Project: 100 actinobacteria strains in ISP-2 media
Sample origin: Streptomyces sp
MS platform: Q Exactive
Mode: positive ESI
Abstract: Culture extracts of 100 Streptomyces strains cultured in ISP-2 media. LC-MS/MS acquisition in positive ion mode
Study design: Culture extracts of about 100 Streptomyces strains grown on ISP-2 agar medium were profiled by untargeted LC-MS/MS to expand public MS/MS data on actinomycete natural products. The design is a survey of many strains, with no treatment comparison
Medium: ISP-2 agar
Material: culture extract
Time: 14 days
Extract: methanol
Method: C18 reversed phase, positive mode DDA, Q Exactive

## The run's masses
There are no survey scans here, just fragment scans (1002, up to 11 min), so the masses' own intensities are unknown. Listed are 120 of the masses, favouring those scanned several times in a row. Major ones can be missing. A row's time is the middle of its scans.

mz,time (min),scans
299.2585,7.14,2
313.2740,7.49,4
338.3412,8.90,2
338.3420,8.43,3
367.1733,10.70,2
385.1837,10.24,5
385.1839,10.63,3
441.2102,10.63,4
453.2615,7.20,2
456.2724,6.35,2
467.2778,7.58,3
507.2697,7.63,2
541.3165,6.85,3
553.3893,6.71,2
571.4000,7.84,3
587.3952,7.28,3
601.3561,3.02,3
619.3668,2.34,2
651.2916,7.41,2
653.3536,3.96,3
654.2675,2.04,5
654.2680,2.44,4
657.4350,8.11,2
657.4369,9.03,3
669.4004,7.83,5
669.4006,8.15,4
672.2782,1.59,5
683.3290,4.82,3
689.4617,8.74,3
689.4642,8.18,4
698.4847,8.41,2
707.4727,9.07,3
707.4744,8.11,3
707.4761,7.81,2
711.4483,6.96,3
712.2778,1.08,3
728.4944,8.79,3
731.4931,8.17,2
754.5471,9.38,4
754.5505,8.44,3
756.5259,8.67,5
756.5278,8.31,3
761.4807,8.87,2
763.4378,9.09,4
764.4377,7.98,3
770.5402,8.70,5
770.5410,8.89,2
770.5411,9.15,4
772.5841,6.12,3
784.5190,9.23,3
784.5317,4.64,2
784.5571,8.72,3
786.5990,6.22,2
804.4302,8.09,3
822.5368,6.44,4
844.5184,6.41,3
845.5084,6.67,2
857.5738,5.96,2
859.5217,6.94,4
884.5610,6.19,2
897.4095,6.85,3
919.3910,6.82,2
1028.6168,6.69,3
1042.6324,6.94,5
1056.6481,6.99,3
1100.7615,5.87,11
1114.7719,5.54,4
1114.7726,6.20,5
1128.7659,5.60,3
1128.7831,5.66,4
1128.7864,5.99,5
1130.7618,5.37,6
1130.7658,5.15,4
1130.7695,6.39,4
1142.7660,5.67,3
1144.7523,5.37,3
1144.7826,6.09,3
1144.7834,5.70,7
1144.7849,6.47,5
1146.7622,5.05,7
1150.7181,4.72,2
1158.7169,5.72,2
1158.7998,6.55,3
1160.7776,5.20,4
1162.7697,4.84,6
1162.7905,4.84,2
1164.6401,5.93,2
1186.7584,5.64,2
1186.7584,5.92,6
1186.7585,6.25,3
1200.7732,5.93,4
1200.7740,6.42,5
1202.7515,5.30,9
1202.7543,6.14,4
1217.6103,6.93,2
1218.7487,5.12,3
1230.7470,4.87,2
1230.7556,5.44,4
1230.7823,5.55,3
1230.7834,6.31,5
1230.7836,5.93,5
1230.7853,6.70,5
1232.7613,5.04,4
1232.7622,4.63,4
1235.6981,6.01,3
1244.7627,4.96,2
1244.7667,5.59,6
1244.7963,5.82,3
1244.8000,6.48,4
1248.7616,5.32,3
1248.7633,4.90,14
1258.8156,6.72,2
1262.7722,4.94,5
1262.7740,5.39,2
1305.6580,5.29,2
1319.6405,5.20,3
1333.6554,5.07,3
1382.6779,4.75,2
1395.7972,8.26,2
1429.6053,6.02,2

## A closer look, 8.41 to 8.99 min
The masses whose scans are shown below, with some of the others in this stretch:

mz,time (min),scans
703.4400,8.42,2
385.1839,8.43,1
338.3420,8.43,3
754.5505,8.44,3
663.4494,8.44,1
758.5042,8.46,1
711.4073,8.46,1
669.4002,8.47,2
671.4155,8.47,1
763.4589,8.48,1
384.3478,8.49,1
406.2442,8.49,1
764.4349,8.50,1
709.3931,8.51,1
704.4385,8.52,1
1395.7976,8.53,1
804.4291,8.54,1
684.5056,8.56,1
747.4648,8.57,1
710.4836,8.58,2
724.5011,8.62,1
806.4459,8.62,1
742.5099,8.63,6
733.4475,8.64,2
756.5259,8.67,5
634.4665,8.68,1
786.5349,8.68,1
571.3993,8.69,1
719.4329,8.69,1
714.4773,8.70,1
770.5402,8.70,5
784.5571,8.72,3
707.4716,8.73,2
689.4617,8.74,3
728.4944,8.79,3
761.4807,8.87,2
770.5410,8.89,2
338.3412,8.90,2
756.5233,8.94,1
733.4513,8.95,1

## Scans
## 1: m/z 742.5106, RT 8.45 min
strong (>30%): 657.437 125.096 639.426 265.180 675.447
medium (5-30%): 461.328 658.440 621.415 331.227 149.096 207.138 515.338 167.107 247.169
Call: [M+NH4]+ of C40H68O11; best candidate, uncertain: Nigericin, COC1CC(CC2CCC(C)C(C(C)C(=O)O)O2)OC2(OC(C)(C3CCC(C)(C4OC(C5OC(O)(CO)C(C)CC5C)CC4C)O3)CC2C)C1C. (p = 0.53).
Structure candidates for C40H68O11 [M+NH4]+, most likely first: Nigericin, COC1CC(CC2CCC(C)C(C(C)C(=O)O)O2)OC2(OC(C)(C3CCC(C)(C4OC(C5OC(O)(CO)C(C)CC5C)CC4C)O3)CC2C)C1C: 0.53 | Abierixin, COC1CC(CC(O)CCC(C)C=C(C)C(=O)O)OC2(OC(C)(C3CCC(C)(C4OC(C5OC(O)(CO)C(C)CC5C)CC4C)O3)CC2C)C1C: 0.14 | other: 0.33
Peak formulas, by exact mass: m/z 125.096 C8H13O+ | m/z 149.096 C10H13O+ | m/z 167.107 C10H15O2+ | m/z 207.138 C13H19O2+ | m/z 247.169 C16H23O2+ | m/z 265.180 C16H25O3+ | m/z 331.227 C21H31O3+ | m/z 461.328 C28H45O5+ | m/z 639.426 C39H59O7+ | m/z 657.437 C39H61O8+ | m/z 675.447 C39H63O9+

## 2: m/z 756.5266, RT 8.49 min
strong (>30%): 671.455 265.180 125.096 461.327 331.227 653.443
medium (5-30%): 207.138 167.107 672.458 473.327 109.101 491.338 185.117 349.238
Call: Ion C41H74NO11+, likely [M+NH4]+ of C41H70O11; structure open. (p = 0.94).
Structure candidates for C41H70O11 [M+NH4]+, most likely first: COC(=O)C(C)C1OC(CC2CC(OC)C(C)C3(O2)OC(C)(C2CCC(C)(C4OC(C5OC(O)(CO)C(C)CC5C)CC4C)O2)CC3C)CCC1C (in silico): 0.06 | COC1CC(CC2CCC(C)C(C(C)C(=O)O)O2)OC2(OC(C)(C3CCC(C)(C4OC(C5OC(CO)(OC)C(C)CC5C)CC4C)O3)CC2C)C1C: 0.05 | COCC1(O)OC(C2CC(C)C(C3(C)CCC(C4(C)CC(C)C5(OC(CC6CCC(C)C(C(C)C(=O)O)O6)CC(OC)C5C)O4)O3)O2)C(C)CC1C: 0.04 | other: 0.85
Peak formulas, by exact mass: m/z 109.101 C8H13+ | m/z 125.096 C8H13O+ | m/z 167.107 C10H15O2+ | m/z 185.117 C10H17O3+ | m/z 207.138 C13H19O2+ | m/z 265.180 C16H25O3+ | m/z 331.227 C21H31O3+ | m/z 349.238 C21H33O4+ | m/z 461.327 C28H45O5+ | m/z 491.338 C29H47O6+ | m/z 653.443 C40H61O7+ | m/z 671.455 C40H63O8+

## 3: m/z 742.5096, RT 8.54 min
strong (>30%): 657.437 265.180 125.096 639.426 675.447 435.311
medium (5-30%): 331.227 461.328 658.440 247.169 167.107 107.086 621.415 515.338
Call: [M+NH4]+ of C40H68O11; best candidate, uncertain: Nigericin, COC1CC(CC2CCC(C)C(C(C)C(=O)O)O2)OC2(OC(C)(C3CCC(C)(C4OC(C5OC(O)(CO)C(C)CC5C)CC4C)O3)CC2C)C1C. (p = 0.52).
Structure candidates for C40H68O11 [M+NH4]+, most likely first: Nigericin, COC1CC(CC2CCC(C)C(C(C)C(=O)O)O2)OC2(OC(C)(C3CCC(C)(C4OC(C5OC(O)(CO)C(C)CC5C)CC4C)O3)CC2C)C1C: 0.52 | Abierixin, COC1CC(CC(O)CCC(C)C=C(C)C(=O)O)OC2(OC(C)(C3CCC(C)(C4OC(C5OC(O)(CO)C(C)CC5C)CC4C)O3)CC2C)C1C: 0.14 | other: 0.34
Peak formulas, by exact mass: m/z 107.086 C8H11+ | m/z 125.096 C8H13O+ | m/z 167.107 C10H15O2+ | m/z 247.169 C16H23O2+ | m/z 265.180 C16H25O3+ | m/z 331.227 C21H31O3+ | m/z 435.311 C26H43O5+ | m/z 461.328 C28H45O5+ | m/z 639.426 C39H59O7+ | m/z 657.437 C39H61O8+ | m/z 675.447 C39H63O9+

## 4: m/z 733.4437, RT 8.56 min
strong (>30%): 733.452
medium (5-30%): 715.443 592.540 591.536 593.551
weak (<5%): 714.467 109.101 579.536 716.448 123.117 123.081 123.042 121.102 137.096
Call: By mass alone: 123.117 C9H15+, 123.081 C8H11O+, 121.102 C9H13+, 109.101 C8H13+. No formula scored well. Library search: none.

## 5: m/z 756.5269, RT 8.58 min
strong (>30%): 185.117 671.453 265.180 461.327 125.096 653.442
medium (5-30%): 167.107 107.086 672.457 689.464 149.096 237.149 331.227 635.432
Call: Ion C41H74NO11+, likely [M+NH4]+ of C41H70O11; structure open. (p = 0.97).
Structure candidates for C41H70O11 [M+NH4]+, most likely first: COC(=O)C(C)C1OC(CC2CC(OC)C(C)C3(O2)OC(C)(C2CCC(C)(C4OC(C5OC(O)(CO)C(C)CC5C)CC4C)O2)CC3C)CCC1C (in silico): 0.06 | COC1CC(CC2CCC(C)C(C(C)C(=O)O)O2)OC2(OC(C)(C3CCC(C)(C4OC(C5OC(CO)(OC)C(C)CC5C)CC4C)O3)CC2C)C1C: 0.05 | COCC1(O)OC(C2CC(C)C(C3(C)CCC(C4(C)CC(C)C5(OC(CC6CCC(C)C(C(C)C(=O)O)O6)CC(OC)C5C)O4)O3)O2)C(C)CC1C: 0.04 | other: 0.85
Peak formulas, by exact mass: m/z 107.086 C8H11+ | m/z 125.096 C8H13O+ | m/z 149.096 C10H13O+ | m/z 167.107 C10H15O2+ | m/z 185.117 C10H17O3+ | m/z 237.149 C14H21O3+ | m/z 265.180 C16H25O3+ | m/z 331.227 C21H31O3+ | m/z 461.327 C28H45O5+ | m/z 653.442 C40H61O7+ | m/z 671.453 C40H63O8+ | m/z 689.464 C40H65O9+

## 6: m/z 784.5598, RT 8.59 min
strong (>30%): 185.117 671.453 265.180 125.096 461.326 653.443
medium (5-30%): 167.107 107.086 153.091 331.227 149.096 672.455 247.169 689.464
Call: Ion C43H78NO11+, likely [M+NH4]+ of C43H74O11; structure open. (p = 0.92).
Peak formulas, by exact mass: m/z 107.086 C8H11+ | m/z 125.096 C8H13O+ | m/z 149.096 C10H13O+ | m/z 153.091 C9H13O2+ | m/z 167.107 C10H15O2+ | m/z 185.117 C10H17O3+ | m/z 247.169 C16H23O2+ | m/z 265.180 C16H25O3+ | m/z 331.227 C21H31O3+ | m/z 461.326 C28H45O5+ | m/z 653.443 C40H61O7+ | m/z 671.453 C40H63O8+ | m/z 689.464 C40H65O9+

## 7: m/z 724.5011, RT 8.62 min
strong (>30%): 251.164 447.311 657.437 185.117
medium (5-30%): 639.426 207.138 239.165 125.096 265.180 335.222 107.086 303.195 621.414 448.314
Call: Ion C40H70NO10+, likely [M+NH4]+ of C40H66O10; structure open. (p = 0.98).
Structure candidates for C40H66O10 [M+NH4]+, most likely first: COC1CC(CC2CCC(C)C(C(C)C(=O)O)O2)OC2(OC(C)(C3CCC(C)(C4OC(C5OC(C=O)C(C)CC5C)CC4C)O3)CC2C)C1C: 0.07 | COC(=O)C(C)C1OC(CC2CC(OC)C(C)C3(O2)OC(C)(C2CCC(C)(C4OC(C5OC(=O)C(C)CC5C)CC4C)O2)CC3C)CCC1C (in silico): 0.04 | other: 0.89
Peak formulas, by exact mass: m/z 107.086 C8H11+ | m/z 125.096 C8H13O+ | m/z 185.117 C10H17O3+ | m/z 207.138 C13H19O2+ | m/z 239.165 C14H23O3+ | m/z 251.164 C15H23O3+ | m/z 265.180 C16H25O3+ | m/z 303.195 C19H27O3+ | m/z 335.222 C20H31O4+ | m/z 447.311 C27H43O5+ | m/z 621.414 C39H57O6+ | m/z 639.426 C39H59O7+ | m/z 657.437 C39H61O8+

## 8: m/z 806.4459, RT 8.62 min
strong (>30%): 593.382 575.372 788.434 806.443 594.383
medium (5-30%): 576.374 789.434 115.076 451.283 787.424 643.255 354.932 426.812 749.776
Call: Precursor loses H2O to 788.434. By mass alone: 115.076 C6H11O2+. No formula scored well. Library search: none.

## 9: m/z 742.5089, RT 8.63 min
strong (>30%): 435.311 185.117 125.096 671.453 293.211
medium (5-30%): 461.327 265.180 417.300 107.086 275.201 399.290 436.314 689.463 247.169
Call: [M+NH4]+ of C40H68O11; probably Nigericin, COC1CC(CC2CCC(C)C(C(C)C(=O)O)O2)OC2(OC(C)(C3CCC(C)(C4OC(C5OC(O)(CO)C(C)CC5C)CC4C)O3)CC2C)C1C or a near isomer. (p = 0.88).
Structure candidates for C40H68O11 [M+NH4]+, most likely first: Nigericin, COC1CC(CC2CCC(C)C(C(C)C(=O)O)O2)OC2(OC(C)(C3CCC(C)(C4OC(C5OC(O)(CO)C(C)CC5C)CC4C)O3)CC2C)C1C: 0.07 | Abierixin, COC1CC(CC(O)CCC(C)C=C(C)C(=O)O)OC2(OC(C)(C3CCC(C)(C4OC(C5OC(O)(CO)C(C)CC5C)CC4C)O3)CC2C)C1C: 0.04 | other: 0.89
Peak formulas, by exact mass: m/z 107.086 C8H11+ | m/z 125.096 C8H13O+ | m/z 185.117 C10H17O3+ | m/z 247.169 C16H23O2+ | m/z 265.180 C16H25O3+ | m/z 275.201 C18H27O2+ | m/z 293.211 C18H29O3+ | m/z 399.290 C26H39O3+ | m/z 417.300 C26H41O4+ | m/z 435.311 C26H43O5+ | m/z 461.327 C28H45O5+ | m/z 671.453 C40H63O8+ | m/z 689.463 C40H65O9+ loss of 2 H2O + NH3

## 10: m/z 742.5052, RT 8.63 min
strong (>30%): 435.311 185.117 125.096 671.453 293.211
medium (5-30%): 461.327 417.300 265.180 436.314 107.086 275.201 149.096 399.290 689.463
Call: [M+NH4]+ of C40H68O11; probably Nigericin, COC1CC(CC2CCC(C)C(C(C)C(=O)O)O2)OC2(OC(C)(C3CCC(C)(C4OC(C5OC(O)(CO)C(C)CC5C)CC4C)O3)CC2C)C1C or a near isomer. (p = 0.88).
Structure candidates for C40H68O11 [M+NH4]+, most likely first: Nigericin, COC1CC(CC2CCC(C)C(C(C)C(=O)O)O2)OC2(OC(C)(C3CCC(C)(C4OC(C5OC(O)(CO)C(C)CC5C)CC4C)O3)CC2C)C1C: 0.07 | Abierixin, COC1CC(CC(O)CCC(C)C=C(C)C(=O)O)OC2(OC(C)(C3CCC(C)(C4OC(C5OC(O)(CO)C(C)CC5C)CC4C)O3)CC2C)C1C: 0.04 | other: 0.89
Peak formulas, by exact mass: m/z 107.086 C8H11+ | m/z 125.096 C8H13O+ | m/z 149.096 C10H13O+ | m/z 185.117 C10H17O3+ | m/z 265.180 C16H25O3+ | m/z 275.201 C18H27O2+ | m/z 293.211 C18H29O3+ | m/z 399.290 C26H39O3+ | m/z 417.300 C26H41O4+ | m/z 435.311 C26H43O5+ | m/z 461.327 C28H45O5+ | m/z 671.453 C40H63O8+ | m/z 689.463 C40H65O9+ loss of 2 H2O + NH3

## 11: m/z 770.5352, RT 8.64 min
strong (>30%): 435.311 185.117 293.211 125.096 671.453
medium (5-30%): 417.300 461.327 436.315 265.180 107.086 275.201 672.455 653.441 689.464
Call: By mass alone: 125.096 C8H13O+, 107.086 C8H11+. No formula scored well. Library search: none.

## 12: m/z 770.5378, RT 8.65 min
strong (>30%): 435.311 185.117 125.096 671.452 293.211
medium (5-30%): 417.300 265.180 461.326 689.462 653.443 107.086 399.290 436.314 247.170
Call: Ion formula probably C42H76NO11+. This scan alone may not settle the call. (p = 0.66).
Peak formulas, by exact mass: m/z 107.086 C8H11+ | m/z 125.096 C8H13O+ | m/z 185.117 C10H17O3+ | m/z 247.170 C16H23O2+ | m/z 265.180 C16H25O3+ | m/z 293.211 C18H29O3+ | m/z 399.290 C26H39O3+ | m/z 417.300 C26H41O4+ | m/z 435.311 C26H43O5+ | m/z 461.326 C28H45O5+ | m/z 653.443 C40H61O7+ | m/z 671.452 C40H63O8+ | m/z 689.462 C40H65O9+

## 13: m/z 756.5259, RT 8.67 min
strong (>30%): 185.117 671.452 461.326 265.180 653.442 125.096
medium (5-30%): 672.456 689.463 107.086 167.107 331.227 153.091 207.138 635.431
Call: Ion C41H74NO11+, likely [M+NH4]+ of C41H70O11; structure open. (p = 0.97).
Structure candidates for C41H70O11 [M+NH4]+, most likely first: COC(=O)C(C)C1OC(CC2CC(OC)C(C)C3(O2)OC(C)(C2CCC(C)(C4OC(C5OC(O)(CO)C(C)CC5C)CC4C)O2)CC3C)CCC1C (in silico): 0.06 | COC1CC(CC2CCC(C)C(C(C)C(=O)O)O2)OC2(OC(C)(C3CCC(C)(C4OC(C5OC(CO)(OC)C(C)CC5C)CC4C)O3)CC2C)C1C: 0.05 | COCC1(O)OC(C2CC(C)C(C3(C)CCC(C4(C)CC(C)C5(OC(CC6CCC(C)C(C(C)C(=O)O)O6)CC(OC)C5C)O4)O3)O2)C(C)CC1C: 0.04 | other: 0.85
Peak formulas, by exact mass: m/z 107.086 C8H11+ | m/z 125.096 C8H13O+ | m/z 153.091 C9H13O2+ | m/z 167.107 C10H15O2+ | m/z 185.117 C10H17O3+ | m/z 207.138 C13H19O2+ | m/z 265.180 C16H25O3+ | m/z 331.227 C21H31O3+ | m/z 461.326 C28H45O5+ | m/z 653.442 C40H61O7+ | m/z 671.452 C40H63O8+ | m/z 689.463 C40H65O9+

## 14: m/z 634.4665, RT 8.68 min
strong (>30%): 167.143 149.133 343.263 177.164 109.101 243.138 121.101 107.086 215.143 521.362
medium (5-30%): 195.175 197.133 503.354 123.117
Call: Formula candidates: C37H64NO7+ 0.72. If C37H64NO7+: peaks explained: 521.362 C34H49O4+, 503.354 C34H47O3+, 343.263 C23H35O2+, 243.138 C16H19O2+, 215.143 C15H19O+, 197.133 C15H17+, 195.175 C13H23O+, 177.164 C13H21+, 167.143 C11H19O+, 149.133 C11H17+, 123.117 C9H15+, 121.101 C9H13+, 109.101 C8H13+, 107.086 C8H11+. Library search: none.

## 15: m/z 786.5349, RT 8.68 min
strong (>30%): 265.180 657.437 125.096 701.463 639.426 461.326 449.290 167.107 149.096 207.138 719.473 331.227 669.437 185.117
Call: By mass alone: 149.096 C10H13O+. No formula scored well. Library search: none.

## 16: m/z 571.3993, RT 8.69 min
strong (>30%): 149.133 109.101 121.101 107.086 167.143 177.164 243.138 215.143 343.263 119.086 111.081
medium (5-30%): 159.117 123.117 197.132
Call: Ion formula C35H55O6+; adduct and structure open. (p = 0.98).
Peak formulas, by exact mass: m/z 107.086 C8H11+ | m/z 109.101 C8H13+ | m/z 111.081 C7H11O+ | m/z 119.086 C9H11+ | m/z 121.101 C9H13+ | m/z 123.117 C9H15+ | m/z 149.133 C11H17+ | m/z 159.117 C12H15+ | m/z 167.143 C11H19O+ | m/z 177.164 C13H21+ | m/z 197.132 C15H17+ | m/z 215.143 C15H19O+ | m/z 243.138 C16H19O2+ | m/z 343.263 C23H35O2+

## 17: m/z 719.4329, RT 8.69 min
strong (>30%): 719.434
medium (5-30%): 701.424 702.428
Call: Ion formula probably C38H64NaO11+. (p = 0.51).
Peak formulas, by exact mass: m/z 701.424 C38H62NaO10+ loss of H2O | m/z 719.434 C38H64NaO11+ precursor

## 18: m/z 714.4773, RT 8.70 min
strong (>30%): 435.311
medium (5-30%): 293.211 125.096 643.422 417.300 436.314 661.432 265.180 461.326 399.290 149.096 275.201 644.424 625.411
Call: Ion C38H68NO11+, likely [M+NH4]+ of C38H64O11; structure open. (p = 0.94).
Peak formulas, by exact mass: m/z 125.096 C8H13O+ | m/z 149.096 C10H13O+ | m/z 265.180 C16H25O3+ | m/z 275.201 C18H27O2+ | m/z 293.211 C18H29O3+ | m/z 417.300 C26H41O4+ | m/z 435.311 C26H43O5+ | m/z 461.326 C28H45O5+ | m/z 625.411 C38H57O7+ | m/z 643.422 C38H59O8+ | m/z 661.432 C38H61O9+ loss of 2 H2O + NH3

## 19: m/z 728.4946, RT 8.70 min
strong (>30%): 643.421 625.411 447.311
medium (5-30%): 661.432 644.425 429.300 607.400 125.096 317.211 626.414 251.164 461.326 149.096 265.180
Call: Ion C39H70NO11+, likely [M+NH4]+ of C39H66O11; structure open. (p = 0.96).
Peak formulas, by exact mass: m/z 125.096 C8H13O+ | m/z 149.096 C10H13O+ | m/z 251.164 C15H23O3+ | m/z 265.180 C16H25O3+ | m/z 317.211 C20H29O3+ | m/z 447.311 C27H43O5+ | m/z 461.326 C28H45O5+ | m/z 625.411 C38H57O7+ | m/z 643.421 C38H59O8+ | m/z 661.432 C38H61O9+

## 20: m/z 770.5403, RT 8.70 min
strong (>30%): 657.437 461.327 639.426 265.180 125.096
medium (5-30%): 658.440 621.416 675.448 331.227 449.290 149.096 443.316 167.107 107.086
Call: Ion C42H76NO11+, likely [M+NH4]+ of C42H72O11; structure open. (p = 0.77).
Peak formulas, by exact mass: m/z 107.086 C8H11+ | m/z 125.096 C8H13O+ | m/z 149.096 C10H13O+ | m/z 167.107 C10H15O2+ | m/z 265.180 C16H25O3+ | m/z 331.227 C21H31O3+ | m/z 449.290 C26H41O6+ | m/z 461.327 C28H45O5+ | m/z 639.426 C39H59O7+ | m/z 657.437 C39H61O8+ | m/z 675.448 C39H63O9+

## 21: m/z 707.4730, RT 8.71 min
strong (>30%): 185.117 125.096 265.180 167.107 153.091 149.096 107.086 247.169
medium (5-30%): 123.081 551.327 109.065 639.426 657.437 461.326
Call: Ion C40H67O10+, likely [M+H]+ of C40H66O10; structure open. (p = 0.72).
Structure candidates, most likely first: Nigericin, COC1CC(CC2CCC(C)C(C(C)C(=O)O)O2)OC2(OC(C)(C3CCC(C)(C4OC(C5OC(O)(CO)C(C)CC5C)CC4C)O3)CC2C)C1C as [M+H-H2O]+: 0.11 | COC(=O)C(C)C1OC(CC2CC(O)C(C)C3(O2)OC(C)(C2CCC(C)(C4OC(C5OC(C=O)C(C)CC5C)CC4C)O2)CC3C)CCC1C as [M+H]+ (in silico): 0.08 | COC1CC(CC2CCC(C)C(C(C)C(=O)O)O2)OC2(OC(C)(C3CCC(C)(C4OC(C5OC(C=O)C(C)CC5C)CC4C)O3)CC2C)C1C as [M+H]+: 0.04 | other: 0.77
Peak formulas, by exact mass: m/z 107.086 C8H11+ | m/z 109.065 C7H9O+ | m/z 123.081 C8H11O+ | m/z 125.096 C8H13O+ | m/z 149.096 C10H13O+ | m/z 153.091 C9H13O2+ | m/z 167.107 C10H15O2+ | m/z 185.117 C10H17O3+ | m/z 247.169 C16H23O2+ | m/z 265.180 C16H25O3+ | m/z 461.326 C28H45O5+ | m/z 639.426 C39H59O7+ | m/z 657.437 C39H61O8+

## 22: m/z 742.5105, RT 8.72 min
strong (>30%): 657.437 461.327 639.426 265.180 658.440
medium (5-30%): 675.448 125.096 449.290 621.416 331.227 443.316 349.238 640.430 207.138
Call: [M+NH4]+ of C40H68O11; best candidate, uncertain: Nigericin, COC1CC(CC2CCC(C)C(C(C)C(=O)O)O2)OC2(OC(C)(C3CCC(C)(C4OC(C5OC(O)(CO)C(C)CC5C)CC4C)O3)CC2C)C1C. (p = 0.54).
Structure candidates for C40H68O11 [M+NH4]+, most likely first: Nigericin, COC1CC(CC2CCC(C)C(C(C)C(=O)O)O2)OC2(OC(C)(C3CCC(C)(C4OC(C5OC(O)(CO)C(C)CC5C)CC4C)O3)CC2C)C1C: 0.54 | Abierixin, COC1CC(CC(O)CCC(C)C=C(C)C(=O)O)OC2(OC(C)(C3CCC(C)(C4OC(C5OC(O)(CO)C(C)CC5C)CC4C)O3)CC2C)C1C: 0.14 | other: 0.32
Peak formulas, by exact mass: m/z 125.096 C8H13O+ | m/z 207.138 C13H19O2+ | m/z 265.180 C16H25O3+ | m/z 331.227 C21H31O3+ | m/z 349.238 C21H33O4+ | m/z 449.290 C26H41O6+ | m/z 461.327 C28H45O5+ | m/z 639.426 C39H59O7+ | m/z 657.437 C39H61O8+ | m/z 675.448 C39H63O9+

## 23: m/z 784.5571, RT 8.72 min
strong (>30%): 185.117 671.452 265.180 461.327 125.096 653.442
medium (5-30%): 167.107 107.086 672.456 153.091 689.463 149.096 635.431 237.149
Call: Ion C43H78NO11+, likely [M+NH4]+ of C43H74O11; structure open. (p = 0.92).
Peak formulas, by exact mass: m/z 107.086 C8H11+ | m/z 125.096 C8H13O+ | m/z 149.096 C10H13O+ | m/z 153.091 C9H13O2+ | m/z 167.107 C10H15O2+ | m/z 185.117 C10H17O3+ | m/z 237.149 C14H21O3+ | m/z 265.180 C16H25O3+ | m/z 461.327 C28H45O5+ | m/z 653.442 C40H61O7+ | m/z 671.452 C40H63O8+ | m/z 689.463 C40H65O9+

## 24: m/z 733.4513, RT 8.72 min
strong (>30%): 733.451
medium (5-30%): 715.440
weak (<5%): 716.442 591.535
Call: Ion C39H66NaO11+, likely [M+Na]+ of C39H66O11; structure open. This ion alone may not settle the call. (p = 0.92).
Peak formulas, by exact mass: m/z 715.440 C39H64NaO10+ loss of H2O | m/z 733.451 C39H66NaO11+ precursor

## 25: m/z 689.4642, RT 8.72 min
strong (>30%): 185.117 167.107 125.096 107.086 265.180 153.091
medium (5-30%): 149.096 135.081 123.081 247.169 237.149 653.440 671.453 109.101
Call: Appears at about the same time as scan 21, and together they fit one molecule, C40H66O10, as [M+H]+ there and [M+H-H2O]+ here. So this ion is probably C40H65O9+.
Peak formulas, by exact mass: m/z 107.086 C8H11+ | m/z 109.101 C8H13+ | m/z 123.081 C8H11O+ | m/z 125.096 C8H13O+ | m/z 135.081 C9H11O+ | m/z 149.096 C10H13O+ | m/z 153.091 C9H13O2+ | m/z 167.107 C10H15O2+ | m/z 185.117 C10H17O3+ | m/z 237.149 C14H21O3+ | m/z 247.169 C16H23O2+ | m/z 265.180 C16H25O3+ | m/z 653.440 C40H61O7+ loss of 2 H2O | m/z 671.453 C40H63O8+ loss of H2O

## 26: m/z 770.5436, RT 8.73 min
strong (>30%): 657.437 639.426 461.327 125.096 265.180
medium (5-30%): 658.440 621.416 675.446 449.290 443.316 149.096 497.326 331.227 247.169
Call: Ion C42H76NO11+, likely [M+NH4]+ of C42H72O11; structure open. (p = 0.77).
Peak formulas, by exact mass: m/z 125.096 C8H13O+ | m/z 149.096 C10H13O+ | m/z 247.169 C16H23O2+ | m/z 265.180 C16H25O3+ | m/z 331.227 C21H31O3+ | m/z 449.290 C26H41O6+ | m/z 461.327 C28H45O5+ | m/z 639.426 C39H59O7+ | m/z 657.437 C39H61O8+ | m/z 675.446 C39H63O9+

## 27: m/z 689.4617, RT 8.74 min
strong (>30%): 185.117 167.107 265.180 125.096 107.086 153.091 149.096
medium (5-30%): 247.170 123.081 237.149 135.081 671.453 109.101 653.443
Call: Appears at about the same time as scan 21, and together they fit one molecule, C40H66O10, as [M+H]+ there and [M+H-H2O]+ here. The ion is then C40H65O9+.
Peak formulas, by exact mass: m/z 107.086 C8H11+ | m/z 109.101 C8H13+ | m/z 123.081 C8H11O+ | m/z 125.096 C8H13O+ | m/z 135.081 C9H11O+ | m/z 149.096 C10H13O+ | m/z 153.091 C9H13O2+ | m/z 167.107 C10H15O2+ | m/z 185.117 C10H17O3+ | m/z 237.149 C14H21O3+ | m/z 247.170 C16H23O2+ | m/z 265.180 C16H25O3+ | m/z 653.443 C40H61O7+ loss of 2 H2O | m/z 671.453 C40H63O8+ loss of H2O

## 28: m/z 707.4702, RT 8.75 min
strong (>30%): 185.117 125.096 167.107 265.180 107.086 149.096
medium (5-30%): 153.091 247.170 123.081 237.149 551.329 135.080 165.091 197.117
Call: Ion C40H67O10+, likely [M+H]+ of C40H66O10; structure open. (p = 0.74).
Structure candidates, most likely first: Nigericin, COC1CC(CC2CCC(C)C(C(C)C(=O)O)O2)OC2(OC(C)(C3CCC(C)(C4OC(C5OC(O)(CO)C(C)CC5C)CC4C)O3)CC2C)C1C as [M+H-H2O]+: 0.11 | COC(=O)C(C)C1OC(CC2CC(O)C(C)C3(O2)OC(C)(C2CCC(C)(C4OC(C5OC(C=O)C(C)CC5C)CC4C)O2)CC3C)CCC1C as [M+H]+ (in silico): 0.08 | COC1CC(CC2CCC(C)C(C(C)C(=O)O)O2)OC2(OC(C)(C3CCC(C)(C4OC(C5OC(C=O)C(C)CC5C)CC4C)O3)CC2C)C1C as [M+H]+: 0.04 | other: 0.77
Peak formulas, by exact mass: m/z 107.086 C8H11+ | m/z 123.081 C8H11O+ | m/z 125.096 C8H13O+ | m/z 135.080 C9H11O+ | m/z 149.096 C10H13O+ | m/z 153.091 C9H13O2+ | m/z 165.091 C10H13O2+ | m/z 167.107 C10H15O2+ | m/z 185.117 C10H17O3+ | m/z 197.117 C11H17O3+ | m/z 237.149 C14H21O3+ | m/z 247.170 C16H23O2+ | m/z 265.180 C16H25O3+

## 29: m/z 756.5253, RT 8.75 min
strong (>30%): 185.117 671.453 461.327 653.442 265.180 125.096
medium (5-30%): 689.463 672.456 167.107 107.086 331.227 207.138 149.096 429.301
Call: Ion C41H74NO11+, likely [M+NH4]+ of C41H70O11; structure open. (p = 0.97).
Structure candidates for C41H70O11 [M+NH4]+, most likely first: COC(=O)C(C)C1OC(CC2CC(OC)C(C)C3(O2)OC(C)(C2CCC(C)(C4OC(C5OC(O)(CO)C(C)CC5C)CC4C)O2)CC3C)CCC1C (in silico): 0.06 | COC1CC(CC2CCC(C)C(C(C)C(=O)O)O2)OC2(OC(C)(C3CCC(C)(C4OC(C5OC(CO)(OC)C(C)CC5C)CC4C)O3)CC2C)C1C: 0.05 | COCC1(O)OC(C2CC(C)C(C3(C)CCC(C4(C)CC(C)C5(OC(CC6CCC(C)C(C(C)C(=O)O)O6)CC(OC)C5C)O4)O3)O2)C(C)CC1C: 0.04 | other: 0.85
Peak formulas, by exact mass: m/z 107.086 C8H11+ | m/z 125.096 C8H13O+ | m/z 149.096 C10H13O+ | m/z 167.107 C10H15O2+ | m/z 185.117 C10H17O3+ | m/z 207.138 C13H19O2+ | m/z 265.180 C16H25O3+ | m/z 331.227 C21H31O3+ | m/z 461.327 C28H45O5+ | m/z 653.442 C40H61O7+ | m/z 671.453 C40H63O8+ | m/z 689.463 C40H65O9+

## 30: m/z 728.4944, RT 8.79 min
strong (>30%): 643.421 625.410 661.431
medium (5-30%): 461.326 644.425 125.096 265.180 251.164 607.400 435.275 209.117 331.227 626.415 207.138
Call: Ion C39H70NO11+, likely [M+NH4]+ of C39H66O11; structure open. (p = 0.98).
Peak formulas, by exact mass: m/z 125.096 C8H13O+ | m/z 207.138 C13H19O2+ | m/z 209.117 C12H17O3+ | m/z 251.164 C15H23O3+ | m/z 265.180 C16H25O3+ | m/z 331.227 C21H31O3+ | m/z 435.275 C25H39O6+ | m/z 461.326 C28H45O5+ | m/z 625.410 C38H57O7+ | m/z 643.421 C38H59O8+ | m/z 661.431 C38H61O9+

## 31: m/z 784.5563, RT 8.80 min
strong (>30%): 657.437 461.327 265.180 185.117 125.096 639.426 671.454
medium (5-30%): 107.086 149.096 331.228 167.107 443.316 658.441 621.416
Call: Ion C43H78NO11+, likely [M+NH4]+ of C43H74O11; structure open. This scan alone may not settle the call. (p = 0.86).
Peak formulas, by exact mass: m/z 107.086 C8H11+ | m/z 125.096 C8H13O+ | m/z 149.096 C10H13O+ | m/z 167.107 C10H15O2+ | m/z 185.117 C10H17O3+ | m/z 265.180 C16H25O3+ | m/z 331.228 C21H31O3+ | m/z 461.327 C28H45O5+ | m/z 671.454 C40H63O8+

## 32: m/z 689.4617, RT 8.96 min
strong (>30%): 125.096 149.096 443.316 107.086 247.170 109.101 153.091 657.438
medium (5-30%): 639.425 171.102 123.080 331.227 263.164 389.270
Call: This mass peaks at the same time as that of scan 21, and the two masses fit one molecule, C40H66O10, as [M+H]+ there and [M+H-H2O]+ here. That would make the ion C40H65O9+.
Structure candidates, most likely first: Nigericin, COC1CC(CC2CCC(C)C(C(C)C(=O)O)O2)OC2(OC(C)(C3CCC(C)(C4OC(C5OC(O)(CO)C(C)CC5C)CC4C)O3)CC2C)C1C as [M+H-2H2O]+: 0.20 | COC1CC(CC2CCC(C)C(C(C)C(=O)O)O2)OC2(OC(C)(C3CCC(C)(C4OC(C5OC(C=O)C(C)CC5C)CC4C)O3)CC2C)C1C as [M+H-H2O]+: 0.07 | Abierixin, COC1CC(CC(O)CCC(C)C=C(C)C(=O)O)OC2(OC(C)(C3CCC(C)(C4OC(C5OC(O)(CO)C(C)CC5C)CC4C)O3)CC2C)C1C as [M+H-2H2O]+: 0.06 | other: 0.67
Peak formulas, by exact mass: m/z 107.086 C8H11+ | m/z 109.101 C8H13+ | m/z 123.080 C8H11O+ | m/z 125.096 C8H13O+ | m/z 149.096 C10H13O+ | m/z 153.091 C9H13O2+ | m/z 171.102 C9H15O3+ | m/z 247.170 C16H23O2+ | m/z 263.164 C16H23O3+ | m/z 331.227 C21H31O3+ | m/z 389.270 C24H37O4+ | m/z 443.316 C28H43O4+ | m/z 639.425 C39H59O7+ | m/z 657.438 C39H61O8+ loss of CH4O

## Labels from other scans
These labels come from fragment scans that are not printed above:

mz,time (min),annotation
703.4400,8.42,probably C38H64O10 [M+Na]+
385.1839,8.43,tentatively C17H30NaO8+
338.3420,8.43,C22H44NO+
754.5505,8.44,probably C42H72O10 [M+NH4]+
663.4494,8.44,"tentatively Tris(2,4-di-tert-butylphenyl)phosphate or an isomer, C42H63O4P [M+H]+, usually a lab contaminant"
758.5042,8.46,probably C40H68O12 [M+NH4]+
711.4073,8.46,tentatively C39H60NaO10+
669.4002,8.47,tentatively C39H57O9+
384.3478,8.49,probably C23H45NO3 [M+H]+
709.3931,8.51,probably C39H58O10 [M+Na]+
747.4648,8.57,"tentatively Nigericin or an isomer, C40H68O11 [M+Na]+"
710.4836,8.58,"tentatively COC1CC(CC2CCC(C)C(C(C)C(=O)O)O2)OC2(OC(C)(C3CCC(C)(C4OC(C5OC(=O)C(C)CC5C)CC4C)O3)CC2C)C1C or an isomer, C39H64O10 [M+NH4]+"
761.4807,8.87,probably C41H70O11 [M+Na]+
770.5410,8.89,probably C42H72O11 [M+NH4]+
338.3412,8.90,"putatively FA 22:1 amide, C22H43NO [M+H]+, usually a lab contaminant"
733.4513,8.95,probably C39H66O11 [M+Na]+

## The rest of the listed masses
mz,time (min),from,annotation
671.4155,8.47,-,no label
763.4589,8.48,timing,probably [M+Na]+ of the molecule that gives 758.5042 (C40H68O12)
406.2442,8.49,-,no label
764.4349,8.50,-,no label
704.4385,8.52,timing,probably [M+NH4]+ of the molecule that gives 709.3931 (C39H58O10)
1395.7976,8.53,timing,probably [2M+Na]+ of the molecule that gives 709.3931 (C39H58O10)
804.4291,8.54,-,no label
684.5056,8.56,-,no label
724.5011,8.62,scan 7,probably C40H66O10 [M+NH4]+
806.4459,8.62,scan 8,no label
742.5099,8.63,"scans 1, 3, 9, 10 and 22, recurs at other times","likely Nigericin or an isomer, C40H68O11 [M+NH4]+ (perhaps background, or a peak's tail)"
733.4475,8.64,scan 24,probably C39H66O11 [M+Na]+
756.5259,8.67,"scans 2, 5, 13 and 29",probably C41H70O11 [M+NH4]+
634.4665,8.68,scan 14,no label
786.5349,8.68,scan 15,no label
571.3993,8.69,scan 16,C35H55O6+
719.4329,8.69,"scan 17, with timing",probably [M+Na]+ of the molecule that gives 714.4773 (C38H64O11)
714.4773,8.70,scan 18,probably C38H64O11 [M+NH4]+
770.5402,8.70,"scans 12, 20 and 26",probably C42H72O11 [M+NH4]+
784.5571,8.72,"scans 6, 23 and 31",probably C43H74O11 [M+NH4]+
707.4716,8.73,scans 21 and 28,probably C40H66O10 [M+H]+
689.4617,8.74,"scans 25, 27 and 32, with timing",probably [M+H-H2O]+ of the molecule that gives 707.4716 (C40H66O10)
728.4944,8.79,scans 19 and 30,probably C39H66O11 [M+NH4]+
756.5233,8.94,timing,probably [M+NH4]+ of the molecule that gives 761.4807 (C41H70O11)

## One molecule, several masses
- At 8.46 min, 2 masses probably come from one molecule, C40H68O12: 758.5042 [M+NH4]+ and 763.4589 [M+Na]+.
- At 8.51 min, 3 masses probably come from one molecule, C39H58O10: 709.3931 [M+Na]+, 704.4385 [M+NH4]+ and 1395.7976 [2M+Na]+.
- At 8.70 min, 2 masses probably come from one molecule, C38H64O11: 714.4773 [M+NH4]+ and 719.4329 [M+Na]+.
- At 8.73 min, 2 masses probably come from one molecule, C40H66O10: 707.4716 [M+H]+ and 689.4617 [M+H-H2O]+.
- At 8.87 min, 2 masses probably come from one molecule, C41H70O11: 761.4807 [M+Na]+ and 756.5233 [M+NH4]+.